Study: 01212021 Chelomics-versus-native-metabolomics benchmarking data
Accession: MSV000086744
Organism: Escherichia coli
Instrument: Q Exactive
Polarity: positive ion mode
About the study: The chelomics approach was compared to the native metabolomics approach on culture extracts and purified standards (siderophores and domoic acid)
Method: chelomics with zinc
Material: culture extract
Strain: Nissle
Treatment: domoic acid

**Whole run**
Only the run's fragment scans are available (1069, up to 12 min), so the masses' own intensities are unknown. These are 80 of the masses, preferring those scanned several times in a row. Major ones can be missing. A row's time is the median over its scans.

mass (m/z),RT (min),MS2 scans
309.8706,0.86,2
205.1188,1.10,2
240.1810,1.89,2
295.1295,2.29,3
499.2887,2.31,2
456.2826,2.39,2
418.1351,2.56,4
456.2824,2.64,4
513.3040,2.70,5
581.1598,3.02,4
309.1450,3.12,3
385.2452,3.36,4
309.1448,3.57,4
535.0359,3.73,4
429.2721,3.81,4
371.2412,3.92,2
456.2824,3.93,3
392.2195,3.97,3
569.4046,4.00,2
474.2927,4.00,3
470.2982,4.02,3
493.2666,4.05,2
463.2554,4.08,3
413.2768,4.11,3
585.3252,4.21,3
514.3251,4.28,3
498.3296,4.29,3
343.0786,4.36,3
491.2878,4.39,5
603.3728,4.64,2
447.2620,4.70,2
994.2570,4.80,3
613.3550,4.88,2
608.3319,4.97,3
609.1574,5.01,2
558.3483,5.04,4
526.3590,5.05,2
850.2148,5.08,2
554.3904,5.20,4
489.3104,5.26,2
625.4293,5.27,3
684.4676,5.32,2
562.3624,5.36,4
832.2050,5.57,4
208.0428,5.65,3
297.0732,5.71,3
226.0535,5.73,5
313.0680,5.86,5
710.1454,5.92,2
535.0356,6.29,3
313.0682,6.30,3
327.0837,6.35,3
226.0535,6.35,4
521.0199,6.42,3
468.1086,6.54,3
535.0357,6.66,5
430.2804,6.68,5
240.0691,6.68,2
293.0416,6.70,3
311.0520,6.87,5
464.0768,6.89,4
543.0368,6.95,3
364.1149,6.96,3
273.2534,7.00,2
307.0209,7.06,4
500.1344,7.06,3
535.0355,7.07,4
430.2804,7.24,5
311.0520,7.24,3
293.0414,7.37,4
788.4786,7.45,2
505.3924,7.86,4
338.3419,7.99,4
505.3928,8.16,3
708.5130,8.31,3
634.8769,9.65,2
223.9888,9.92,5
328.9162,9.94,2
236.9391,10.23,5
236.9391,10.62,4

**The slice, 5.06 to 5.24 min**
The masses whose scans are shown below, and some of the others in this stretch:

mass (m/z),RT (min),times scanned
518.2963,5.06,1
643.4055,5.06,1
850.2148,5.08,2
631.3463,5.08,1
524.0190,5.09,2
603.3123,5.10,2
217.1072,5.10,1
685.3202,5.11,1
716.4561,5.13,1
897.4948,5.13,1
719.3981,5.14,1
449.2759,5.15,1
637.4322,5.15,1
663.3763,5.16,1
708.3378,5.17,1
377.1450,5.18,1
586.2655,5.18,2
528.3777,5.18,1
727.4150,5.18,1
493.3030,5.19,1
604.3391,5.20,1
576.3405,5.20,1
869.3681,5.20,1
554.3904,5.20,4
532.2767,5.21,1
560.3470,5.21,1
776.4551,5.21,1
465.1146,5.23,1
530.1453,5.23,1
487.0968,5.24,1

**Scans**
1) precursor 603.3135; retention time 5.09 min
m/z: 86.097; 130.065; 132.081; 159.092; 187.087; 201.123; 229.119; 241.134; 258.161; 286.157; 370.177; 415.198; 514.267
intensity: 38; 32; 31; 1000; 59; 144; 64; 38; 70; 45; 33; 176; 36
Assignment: Ion formula probably C29H43N6O8+. Estimated probability 0.58.
Peak formulas, by exact mass: m/z 159.092 C10H11N2+; m/z 187.087 C11H11N2O+; m/z 201.123 C9H17N2O3+; m/z 229.119 C10H17N2O4+; m/z 258.161 C15H20N3O+; m/z 415.198 C21H27N4O5+ loss of C8H16N2O3

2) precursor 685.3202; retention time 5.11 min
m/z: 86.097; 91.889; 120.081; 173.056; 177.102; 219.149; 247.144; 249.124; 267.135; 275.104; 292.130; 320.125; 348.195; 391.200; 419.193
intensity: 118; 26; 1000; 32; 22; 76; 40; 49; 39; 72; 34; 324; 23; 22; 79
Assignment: Ion formula probably C33H45N6O10+. This ion alone may not settle the call. Estimated probability 0.84.
Peak formulas, by exact mass: m/z 86.097 C5H12N+; m/z 120.081 C8H10N+; m/z 219.149 C13H19N2O+; m/z 249.124 C13H17N2O3+; m/z 320.125 C15H18N3O5+

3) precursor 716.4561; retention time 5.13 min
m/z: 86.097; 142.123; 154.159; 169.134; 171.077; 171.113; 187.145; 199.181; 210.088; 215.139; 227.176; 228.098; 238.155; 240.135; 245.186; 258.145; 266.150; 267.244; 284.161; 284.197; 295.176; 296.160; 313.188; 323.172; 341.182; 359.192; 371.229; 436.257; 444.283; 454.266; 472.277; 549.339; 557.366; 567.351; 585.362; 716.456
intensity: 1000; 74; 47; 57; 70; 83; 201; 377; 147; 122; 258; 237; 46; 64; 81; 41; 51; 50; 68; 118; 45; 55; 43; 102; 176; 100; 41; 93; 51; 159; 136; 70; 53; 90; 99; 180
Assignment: Likely formula C33H61N7O10 ([M+H]+, ion C33H62N7O10+). Estimated probability 0.94. Class: Carboxylic acids and derivatives.
Peak formulas, by exact mass: m/z 86.097 C5H12N+; m/z 142.123 C8H16NO+; m/z 154.159 C10H20N+; m/z 169.134 C9H17N2O+; m/z 171.077 C7H11N2O3+; m/z 171.113 C8H15N2O2+; m/z 187.145 C9H19N2O2+; m/z 199.181 C11H23N2O+; m/z 210.088 C9H12N3O3+; m/z 215.139 C10H19N2O3+; m/z 227.176 C12H23N2O2+; m/z 228.098 C9H14N3O4+; m/z 238.155 C12H20N3O2+; m/z 240.135 C11H18N3O3+; m/z 245.186 C12H25N2O3+; m/z 266.150 C13H20N3O3+; m/z 267.244 C16H31N2O+; m/z 284.197 C14H26N3O3+; m/z 296.160 C14H22N3O4+; m/z 472.277 C21H38N5O7+; m/z 549.339 C26H49N2O10+ loss of C7H13N5; m/z 716.456 precursor

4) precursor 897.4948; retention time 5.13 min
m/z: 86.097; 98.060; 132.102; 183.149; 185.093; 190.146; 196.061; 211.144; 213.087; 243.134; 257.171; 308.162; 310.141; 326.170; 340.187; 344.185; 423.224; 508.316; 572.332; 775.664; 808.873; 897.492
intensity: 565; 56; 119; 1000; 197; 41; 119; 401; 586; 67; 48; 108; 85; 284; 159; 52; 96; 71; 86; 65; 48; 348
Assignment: Low-mass fragments fit 132.102 C6H14NO2+, 98.060 C5H8NO+, 86.097 C5H12N+. Commonly read as 86.097 (leucine or isoleucine immonium), though other structures fit.

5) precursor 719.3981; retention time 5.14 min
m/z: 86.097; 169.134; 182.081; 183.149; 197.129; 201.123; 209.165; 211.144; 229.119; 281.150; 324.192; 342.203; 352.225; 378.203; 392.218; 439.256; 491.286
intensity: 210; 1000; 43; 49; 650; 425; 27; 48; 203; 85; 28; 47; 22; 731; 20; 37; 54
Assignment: Likely formula C35H54N6O10 ([M+H]+, ion C35H55N6O10+). Estimated probability 0.99. Class: Polypeptides.
Peak formulas, by exact mass: m/z 86.097 C5H12N+; m/z 169.134 C9H17N2O+; m/z 182.081 C9H12NO3+; m/z 183.149 C10H19N2O+; m/z 197.129 C10H17N2O2+; m/z 201.123 C9H17N2O3+; m/z 211.144 C11H19N2O2+; m/z 229.119 C10H17N2O4+; m/z 342.203 C16H28N3O5+; m/z 378.203 C19H28N3O5+

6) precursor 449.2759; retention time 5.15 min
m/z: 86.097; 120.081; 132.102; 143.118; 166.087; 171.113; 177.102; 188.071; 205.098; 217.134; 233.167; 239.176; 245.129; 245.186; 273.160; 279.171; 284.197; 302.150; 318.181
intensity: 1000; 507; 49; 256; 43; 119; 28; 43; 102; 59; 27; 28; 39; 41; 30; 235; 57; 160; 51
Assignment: Likely formula C23H36N4O5 ([M+H]+, ion C23H37N4O5+). Estimated probability 0.97.
Peak formulas, by exact mass: m/z 86.097 C5H12N+; m/z 120.081 C8H10N+; m/z 132.102 C6H14NO2+; m/z 143.118 C7H15N2O+; m/z 166.087 C9H12NO2+; m/z 171.113 C8H15N2O2+; m/z 188.071 C11H10NO2+; m/z 205.098 C11H13N2O2+; m/z 217.134 C13H17N2O+; m/z 245.186 C12H25N2O3+; m/z 279.171 C15H23N2O3+ loss of C8H14N2O2; m/z 284.197 C14H26N3O3+ loss of C9H11NO2; m/z 302.150 C16H20N3O3+ loss of C7H17NO2; m/z 318.181 C17H24N3O3+ loss of C6H13NO2

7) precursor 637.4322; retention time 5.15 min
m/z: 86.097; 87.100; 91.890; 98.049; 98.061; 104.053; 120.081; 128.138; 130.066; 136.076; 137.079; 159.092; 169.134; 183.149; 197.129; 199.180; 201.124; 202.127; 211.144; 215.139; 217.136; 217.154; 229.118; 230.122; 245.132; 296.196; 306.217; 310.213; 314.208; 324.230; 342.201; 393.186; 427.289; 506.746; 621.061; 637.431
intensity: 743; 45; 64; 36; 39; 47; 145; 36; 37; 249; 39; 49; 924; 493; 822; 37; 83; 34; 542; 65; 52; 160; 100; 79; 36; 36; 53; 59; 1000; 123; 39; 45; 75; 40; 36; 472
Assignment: Likely formula C32H56N6O7 ([M+H]+, ion C32H57N6O7+). Estimated probability 0.98. Class: Polypeptides.
Peak formulas, by exact mass: m/z 86.097 C5H12N+; m/z 120.081 C8H10N+; m/z 136.076 C8H10NO+; m/z 159.092 C10H11N2+; m/z 169.134 C9H17N2O+; m/z 183.149 C10H19N2O+; m/z 197.129 C10H17N2O2+; m/z 201.124 C9H17N2O3+; m/z 211.144 C11H19N2O2+; m/z 215.139 C10H19N2O3+; m/z 217.154 C10H21N2O3+; m/z 229.118 C10H17N2O4+; m/z 306.217 C17H28N3O2+; m/z 310.213 C16H28N3O3+; m/z 314.208 C15H28N3O4+; m/z 427.289 C16H39N6O7+; m/z 637.431 precursor

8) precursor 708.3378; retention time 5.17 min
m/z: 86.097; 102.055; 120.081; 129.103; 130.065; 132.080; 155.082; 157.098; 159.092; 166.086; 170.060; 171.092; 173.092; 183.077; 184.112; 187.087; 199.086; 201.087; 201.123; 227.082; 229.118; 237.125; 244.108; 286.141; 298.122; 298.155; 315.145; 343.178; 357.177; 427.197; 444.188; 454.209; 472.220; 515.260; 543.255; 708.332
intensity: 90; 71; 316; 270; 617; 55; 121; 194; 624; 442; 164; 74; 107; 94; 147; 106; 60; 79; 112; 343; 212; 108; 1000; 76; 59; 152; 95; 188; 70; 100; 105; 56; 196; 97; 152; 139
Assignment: Likely formula C35H45N7O9 ([M+H]+, ion C35H46N7O9+). Estimated probability 0.98. Class: Polypeptides.
Possible structures for C35H45N7O9 [M+H]+ (probability): CC(NC(=O)C(CCC(=O)O)NC(=O)C(NC(=O)CNC(=O)C(N)Cc1c[nH]c2ccccc12)C(C)C)C(=O)NC(Cc1ccccc1)C(=O)O (in silico) (12%); none of these (88%)
Peak formulas, by exact mass: m/z 86.097 C5H12N+; m/z 102.055 C4H8NO2+; m/z 120.081 C8H10N+; m/z 129.103 C6H13N2O+; m/z 130.065 C9H8N+; m/z 132.080 C9H10N+; m/z 155.082 C7H11N2O2+; m/z 157.098 C7H13N2O2+; m/z 159.092 C10H11N2+; m/z 166.086 C9H12NO2+; m/z 170.060 C11H8NO+; m/z 171.092 C11H11N2+; m/z 173.092 C7H13N2O3+; m/z 183.077 C8H11N2O3+; m/z 184.112 C13H14N+; m/z 187.087 C11H11N2O+; m/z 199.086 C12H11N2O+; m/z 201.087 C8H13N2O4+; m/z 201.123 C9H17N2O3+; m/z 227.082 C13H11N2O2+; m/z 229.118 C10H17N2O4+; m/z 237.125 C12H17N2O3+; m/z 244.108 C13H14N3O2+; m/z 298.155 C17H20N3O2+; m/z 357.177 C15H25N4O6+; m/z 444.188 C21H26N5O6+; m/z 472.220 C23H30N5O6+; m/z 515.260 C25H35N6O6+ loss of C10H11NO3; m/z 543.255 C26H35N6O7+ loss of C9H11NO2; m/z 708.332 precursor

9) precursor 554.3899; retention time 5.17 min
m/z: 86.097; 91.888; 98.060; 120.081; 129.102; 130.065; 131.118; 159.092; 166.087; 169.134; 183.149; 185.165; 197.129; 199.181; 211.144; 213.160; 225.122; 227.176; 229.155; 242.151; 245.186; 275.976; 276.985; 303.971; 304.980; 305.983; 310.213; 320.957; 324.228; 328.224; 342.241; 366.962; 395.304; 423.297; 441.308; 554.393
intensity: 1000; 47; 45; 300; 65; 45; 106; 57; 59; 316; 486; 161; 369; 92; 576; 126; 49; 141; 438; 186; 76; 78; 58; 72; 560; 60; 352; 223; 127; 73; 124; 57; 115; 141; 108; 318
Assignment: Likely formula C28H51N5O6 ([M+H]+, ion C28H52N5O6+). Estimated probability 0.96. Class: Polypeptides.
Peak formulas, by exact mass: m/z 86.097 C5H12N+; m/z 98.060 C5H8NO+; m/z 120.081 C8H10N+; m/z 129.102 C6H13N2O+; m/z 130.065 C9H8N+; m/z 131.118 C6H15N2O+; m/z 159.092 C10H11N2+; m/z 166.087 C9H12NO2+; m/z 169.134 C9H17N2O+; m/z 183.149 C10H19N2O+; m/z 185.165 C10H21N2O+; m/z 197.129 C10H17N2O2+; m/z 199.181 C11H23N2O+; m/z 211.144 C11H19N2O2+; m/z 213.160 C11H21N2O2+; m/z 227.176 C12H23N2O2+; m/z 229.155 C11H21N2O3+; m/z 242.151 C11H20N3O3+; m/z 245.186 C12H25N2O3+; m/z 310.213 C16H28N3O3+; m/z 324.228 C17H30N3O3+; m/z 328.224 C16H30N3O4+; m/z 395.304 C26H39N2O+; m/z 423.297 C22H39N4O4+ loss of C6H13NO2; m/z 441.308 C22H41N4O5+ loss of C6H11NO; m/z 554.393 precursor

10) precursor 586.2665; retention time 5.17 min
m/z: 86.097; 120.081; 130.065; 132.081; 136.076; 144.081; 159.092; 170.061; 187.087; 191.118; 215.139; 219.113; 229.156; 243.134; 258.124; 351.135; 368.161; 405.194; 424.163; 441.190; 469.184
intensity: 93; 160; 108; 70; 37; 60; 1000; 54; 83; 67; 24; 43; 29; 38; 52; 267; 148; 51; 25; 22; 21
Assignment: Likely formula C32H35N5O6 ([M+H]+, ion C32H36N5O6+). Estimated probability 0.94.
Possible structures for C32H35N5O6 [M+H]+ (probability): CC(NC(=O)C(N)Cc1ccccc1)C(=O)NC(Cc1c[nH]c2ccccc12)C(=O)NC(Cc1ccc(O)cc1)C(=O)O (in silico) (21%); none of these (79%)
Peak formulas, by exact mass: m/z 86.097 C5H12N+; m/z 120.081 C8H10N+; m/z 130.065 C9H8N+; m/z 132.081 C9H10N+; m/z 144.081 C10H10N+; m/z 159.092 C10H11N2+; m/z 170.061 C11H8NO+; m/z 187.087 C11H11N2O+; m/z 191.118 C11H15N2O+; m/z 219.113 C12H15N2O2+; m/z 258.124 C14H16N3O2+; m/z 351.135 C20H19N2O4+; m/z 368.161 C20H22N3O4+; m/z 405.194 C23H25N4O3+ loss of C9H11NO3

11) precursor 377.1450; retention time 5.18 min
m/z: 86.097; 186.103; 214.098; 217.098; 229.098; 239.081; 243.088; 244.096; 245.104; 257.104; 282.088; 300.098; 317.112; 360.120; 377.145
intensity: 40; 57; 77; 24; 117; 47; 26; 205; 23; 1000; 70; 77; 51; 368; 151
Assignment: Likely Riboflavin, Cc1cc2nc3c(=O)[nH]c(=O)nc-3n(CC(O)C(O)C(O)CO)c2cc1C (C17H20N4O6, [M+H]+). Estimated probability 0.81. Class: Pteridines and derivatives.
Possible structures for C17H20N4O6 [M+H]+ (probability): Riboflavin, Cc1cc2nc3c(=O)[nH]c(=O)nc-3n(CC(O)C(O)C(O)CO)c2cc1C (81%); none of these (19%)
Peak formulas, by exact mass: m/z 86.097 C5H12N+; m/z 186.103 C11H12N3+ loss of C6H9NO6; m/z 214.098 C12H12N3O+ loss of C5H9NO5; m/z 229.098 C13H13N2O2+ loss of C4H8N2O4; m/z 239.081 C14H11N2O2+ loss of C3H10N2O4; m/z 257.104 C13H13N4O2+ (piece *Cn1c2nc(=O)[nH]c(=O)c-2nc2cc(C)c(C)cc21); m/z 282.088 C15H12N3O3+; m/z 300.098 C15H14N3O4+ loss of C2H7NO2; m/z 317.112 C16H17N2O5+ loss of CH4N2O; m/z 360.120 C17H18N3O6+ loss of NH3; m/z 377.145 precursor

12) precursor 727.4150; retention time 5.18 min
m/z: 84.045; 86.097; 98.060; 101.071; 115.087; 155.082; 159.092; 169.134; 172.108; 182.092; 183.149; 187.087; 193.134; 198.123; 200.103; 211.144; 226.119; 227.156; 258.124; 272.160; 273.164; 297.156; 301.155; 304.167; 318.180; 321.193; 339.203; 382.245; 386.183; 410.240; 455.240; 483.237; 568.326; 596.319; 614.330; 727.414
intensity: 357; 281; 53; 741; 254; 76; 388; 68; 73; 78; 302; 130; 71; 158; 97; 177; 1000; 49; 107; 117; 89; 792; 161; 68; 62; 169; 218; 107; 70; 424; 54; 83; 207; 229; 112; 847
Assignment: Likely formula C36H54N8O8 ([M+H]+, ion C36H55N8O8+). Estimated probability 0.99. Class: Polypeptides.
Peak formulas, by exact mass: m/z 84.045 C4H6NO+; m/z 86.097 C5H12N+; m/z 98.060 C5H8NO+; m/z 101.071 C4H9N2O+; m/z 115.087 C5H11N2O+; m/z 155.082 C7H11N2O2+; m/z 159.092 C10H11N2+; m/z 169.134 C9H17N2O+; m/z 172.108 C7H14N3O2+; m/z 182.092 C8H12N3O2+; m/z 183.149 C10H19N2O+; m/z 187.087 C11H11N2O+; m/z 193.134 C11H17N2O+; m/z 198.123 C9H16N3O2+; m/z 200.103 C8H14N3O3+; m/z 211.144 C11H19N2O2+; m/z 226.119 C10H16N3O3+; m/z 258.124 C14H16N3O2+; m/z 272.160 C12H22N3O4+; m/z 301.155 C17H21N2O3+; m/z 410.240 C19H32N5O5+; m/z 596.319 C30H42N7O6+ loss of C6H13NO2; m/z 614.330 C30H44N7O7+ loss of C6H11NO; m/z 727.414 precursor

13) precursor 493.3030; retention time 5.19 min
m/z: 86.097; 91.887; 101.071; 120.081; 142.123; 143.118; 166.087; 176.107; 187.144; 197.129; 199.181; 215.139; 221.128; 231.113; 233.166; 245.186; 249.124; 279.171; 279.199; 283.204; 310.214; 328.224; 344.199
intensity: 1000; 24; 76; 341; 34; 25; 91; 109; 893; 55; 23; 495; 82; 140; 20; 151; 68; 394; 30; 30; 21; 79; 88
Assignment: Likely formula C25H40N4O6 ([M+H]+, ion C25H41N4O6+). Estimated probability 0.98.
Possible structures for C25H40N4O6 [M+H]+ (probability): CC(C)CC(NC(=O)C(CC(C)C)NC(=O)C(N)C(C)O)C(=O)NC(Cc1ccccc1)C(=O)O (in silico) (6%); CCC(C)C(NC(=O)C(N)C(C)O)C(=O)NC(CC(C)C)C(=O)NC(Cc1ccccc1)C(=O)O (in silico) (4%); none of these (90%)
Peak formulas, by exact mass: m/z 86.097 C5H12N+; m/z 101.071 C4H9N2O+; m/z 120.081 C8H10N+; m/z 166.087 C9H12NO2+; m/z 176.107 C11H14NO+; m/z 187.144 C9H19N2O2+; m/z 197.129 C10H17N2O2+; m/z 215.139 C10H19N2O3+; m/z 221.128 C12H17N2O2+; m/z 231.113 C13H15N2O2+; m/z 245.186 C12H25N2O3+; m/z 249.124 C13H17N2O3+; m/z 279.171 C15H23N2O3+; m/z 328.224 C16H30N3O4+ loss of C9H11NO2

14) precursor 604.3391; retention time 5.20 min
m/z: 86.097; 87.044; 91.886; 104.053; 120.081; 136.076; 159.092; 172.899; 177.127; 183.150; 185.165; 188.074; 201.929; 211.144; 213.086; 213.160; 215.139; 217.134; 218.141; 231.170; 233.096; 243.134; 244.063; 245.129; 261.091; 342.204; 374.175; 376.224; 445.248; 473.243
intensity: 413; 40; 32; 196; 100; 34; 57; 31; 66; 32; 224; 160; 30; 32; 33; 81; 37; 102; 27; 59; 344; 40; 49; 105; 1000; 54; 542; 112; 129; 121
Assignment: Likely formula C27H49N5O8S ([M+H]+, ion C27H50N5O8S+). Estimated probability 0.97. Class: Carboxylic acids and derivatives.
Peak formulas, by exact mass: m/z 86.097 C5H12N+; m/z 104.053 C4H10NS+; m/z 120.081 C8H10N+; m/z 159.092 C10H11N2+; m/z 177.127 C12H17O+; m/z 185.165 C10H21N2O+; m/z 188.074 C8H14NO2S+; m/z 213.160 C11H21N2O2+; m/z 217.134 C13H17N2O+; m/z 231.170 C11H23N2O3+; m/z 245.129 C14H17N2O2+; m/z 374.175 C16H28N3O5S+; m/z 376.224 C20H30N3O4+; m/z 445.248 C20H37N4O5S+ loss of C7H13NO3; m/z 473.243 C21H37N4O6S+ loss of C6H13NO2

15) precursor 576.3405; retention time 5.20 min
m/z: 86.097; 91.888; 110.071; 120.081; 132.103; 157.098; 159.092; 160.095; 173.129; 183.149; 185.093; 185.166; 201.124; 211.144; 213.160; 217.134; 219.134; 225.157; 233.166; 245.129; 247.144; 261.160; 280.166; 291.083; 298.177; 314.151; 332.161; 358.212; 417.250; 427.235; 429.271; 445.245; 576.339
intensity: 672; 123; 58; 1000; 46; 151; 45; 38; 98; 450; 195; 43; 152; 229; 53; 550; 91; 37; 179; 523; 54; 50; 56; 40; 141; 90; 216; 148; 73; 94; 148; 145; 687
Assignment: Formula candidates: C29H46N5O7+ 0.10. Low-mass fragments fit 157.098 C7H13N2O2+, 120.081 C8H10N+, 110.071 C5H8N3+, 86.097 C5H12N+. Commonly read as 120.081 (phenylalanine immonium), 86.097 (leucine or isoleucine immonium), though other structures fit.

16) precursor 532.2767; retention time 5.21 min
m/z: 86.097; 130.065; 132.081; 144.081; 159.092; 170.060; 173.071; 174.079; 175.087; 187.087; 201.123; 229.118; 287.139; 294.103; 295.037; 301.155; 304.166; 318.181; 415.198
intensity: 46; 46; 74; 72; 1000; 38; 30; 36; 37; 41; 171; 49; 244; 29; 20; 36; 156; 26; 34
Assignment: Likely formula C26H37N5O7 ([M+H]+, ion C26H38N5O7+). Estimated probability 0.97. Class: Polypeptides.
Possible structures for C26H37N5O7 [M+H]+ (probability): CCC(C)C(NC(=O)C(N)CC(=O)O)C(=O)NC(Cc1c[nH]c2ccccc12)C(=O)NC(C(=O)O)C(C)C (in silico) (6%); CC(C)CC(NC(=O)C(N)CC(=O)O)C(=O)NC(Cc1c[nH]c2ccccc12)C(=O)NC(C(=O)O)C(C)C (in silico) (4%); none of these (90%)
Peak formulas, by exact mass: m/z 86.097 C5H12N+; m/z 130.065 C9H8N+; m/z 132.081 C9H10N+; m/z 144.081 C10H10N+; m/z 159.092 C10H11N2+; m/z 187.087 C11H11N2O+; m/z 201.123 C9H17N2O3+; m/z 229.118 C10H17N2O4+; m/z 287.139 C16H19N2O3+; m/z 304.166 C16H22N3O3+

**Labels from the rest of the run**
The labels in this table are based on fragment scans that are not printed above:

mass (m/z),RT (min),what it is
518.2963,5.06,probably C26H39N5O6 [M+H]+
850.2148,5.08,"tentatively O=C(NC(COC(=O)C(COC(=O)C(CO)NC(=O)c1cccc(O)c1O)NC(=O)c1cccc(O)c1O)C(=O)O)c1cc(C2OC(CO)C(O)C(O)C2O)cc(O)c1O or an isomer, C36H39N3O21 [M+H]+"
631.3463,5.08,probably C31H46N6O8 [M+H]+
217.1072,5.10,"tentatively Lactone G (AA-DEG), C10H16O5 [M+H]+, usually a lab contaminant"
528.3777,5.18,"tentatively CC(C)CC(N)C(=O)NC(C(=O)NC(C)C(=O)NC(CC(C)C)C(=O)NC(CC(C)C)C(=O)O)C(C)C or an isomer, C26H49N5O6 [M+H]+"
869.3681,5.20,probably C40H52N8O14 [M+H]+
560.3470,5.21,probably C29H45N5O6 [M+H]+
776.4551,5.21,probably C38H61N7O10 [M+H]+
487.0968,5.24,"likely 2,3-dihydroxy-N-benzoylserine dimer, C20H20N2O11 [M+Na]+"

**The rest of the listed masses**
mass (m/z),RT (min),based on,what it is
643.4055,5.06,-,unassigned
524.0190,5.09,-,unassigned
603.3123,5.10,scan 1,tentatively C29H43N6O8+
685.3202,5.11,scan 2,tentatively C33H45N6O10+
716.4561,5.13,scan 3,probably C33H61N7O10 [M+H]+
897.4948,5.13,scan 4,unassigned
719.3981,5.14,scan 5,probably C35H54N6O10 [M+H]+
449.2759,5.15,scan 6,probably C23H36N4O5 [M+H]+
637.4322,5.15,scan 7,probably C32H56N6O7 [M+H]+
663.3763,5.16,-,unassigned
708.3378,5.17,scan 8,probably C35H45N7O9 [M+H]+
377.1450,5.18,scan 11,"likely Riboflavin, C17H20N4O6 [M+H]+"
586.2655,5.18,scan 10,probably C32H35N5O6 [M+H]+
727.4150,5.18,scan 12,probably C36H54N8O8 [M+H]+
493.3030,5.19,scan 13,probably C25H40N4O6 [M+H]+
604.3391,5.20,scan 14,probably C27H49N5O8S [M+H]+
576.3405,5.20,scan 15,unassigned
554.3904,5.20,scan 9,probably C28H51N5O6 [M+H]+
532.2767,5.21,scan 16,probably C26H37N5O7 [M+H]+
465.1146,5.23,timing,"probably [M+H]+ of the molecule that gives 487.0968 (likely 2,3-dihydroxy-N-benzoylserine dimer)"
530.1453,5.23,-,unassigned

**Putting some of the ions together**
- At 5.24 min, 2 masses probably come from one molecule, likely 2,3-dihydroxy-N-benzoylserine dimer (C20H20N2O11): 487.0968 [M+Na]+ and 465.1146 [M+H]+.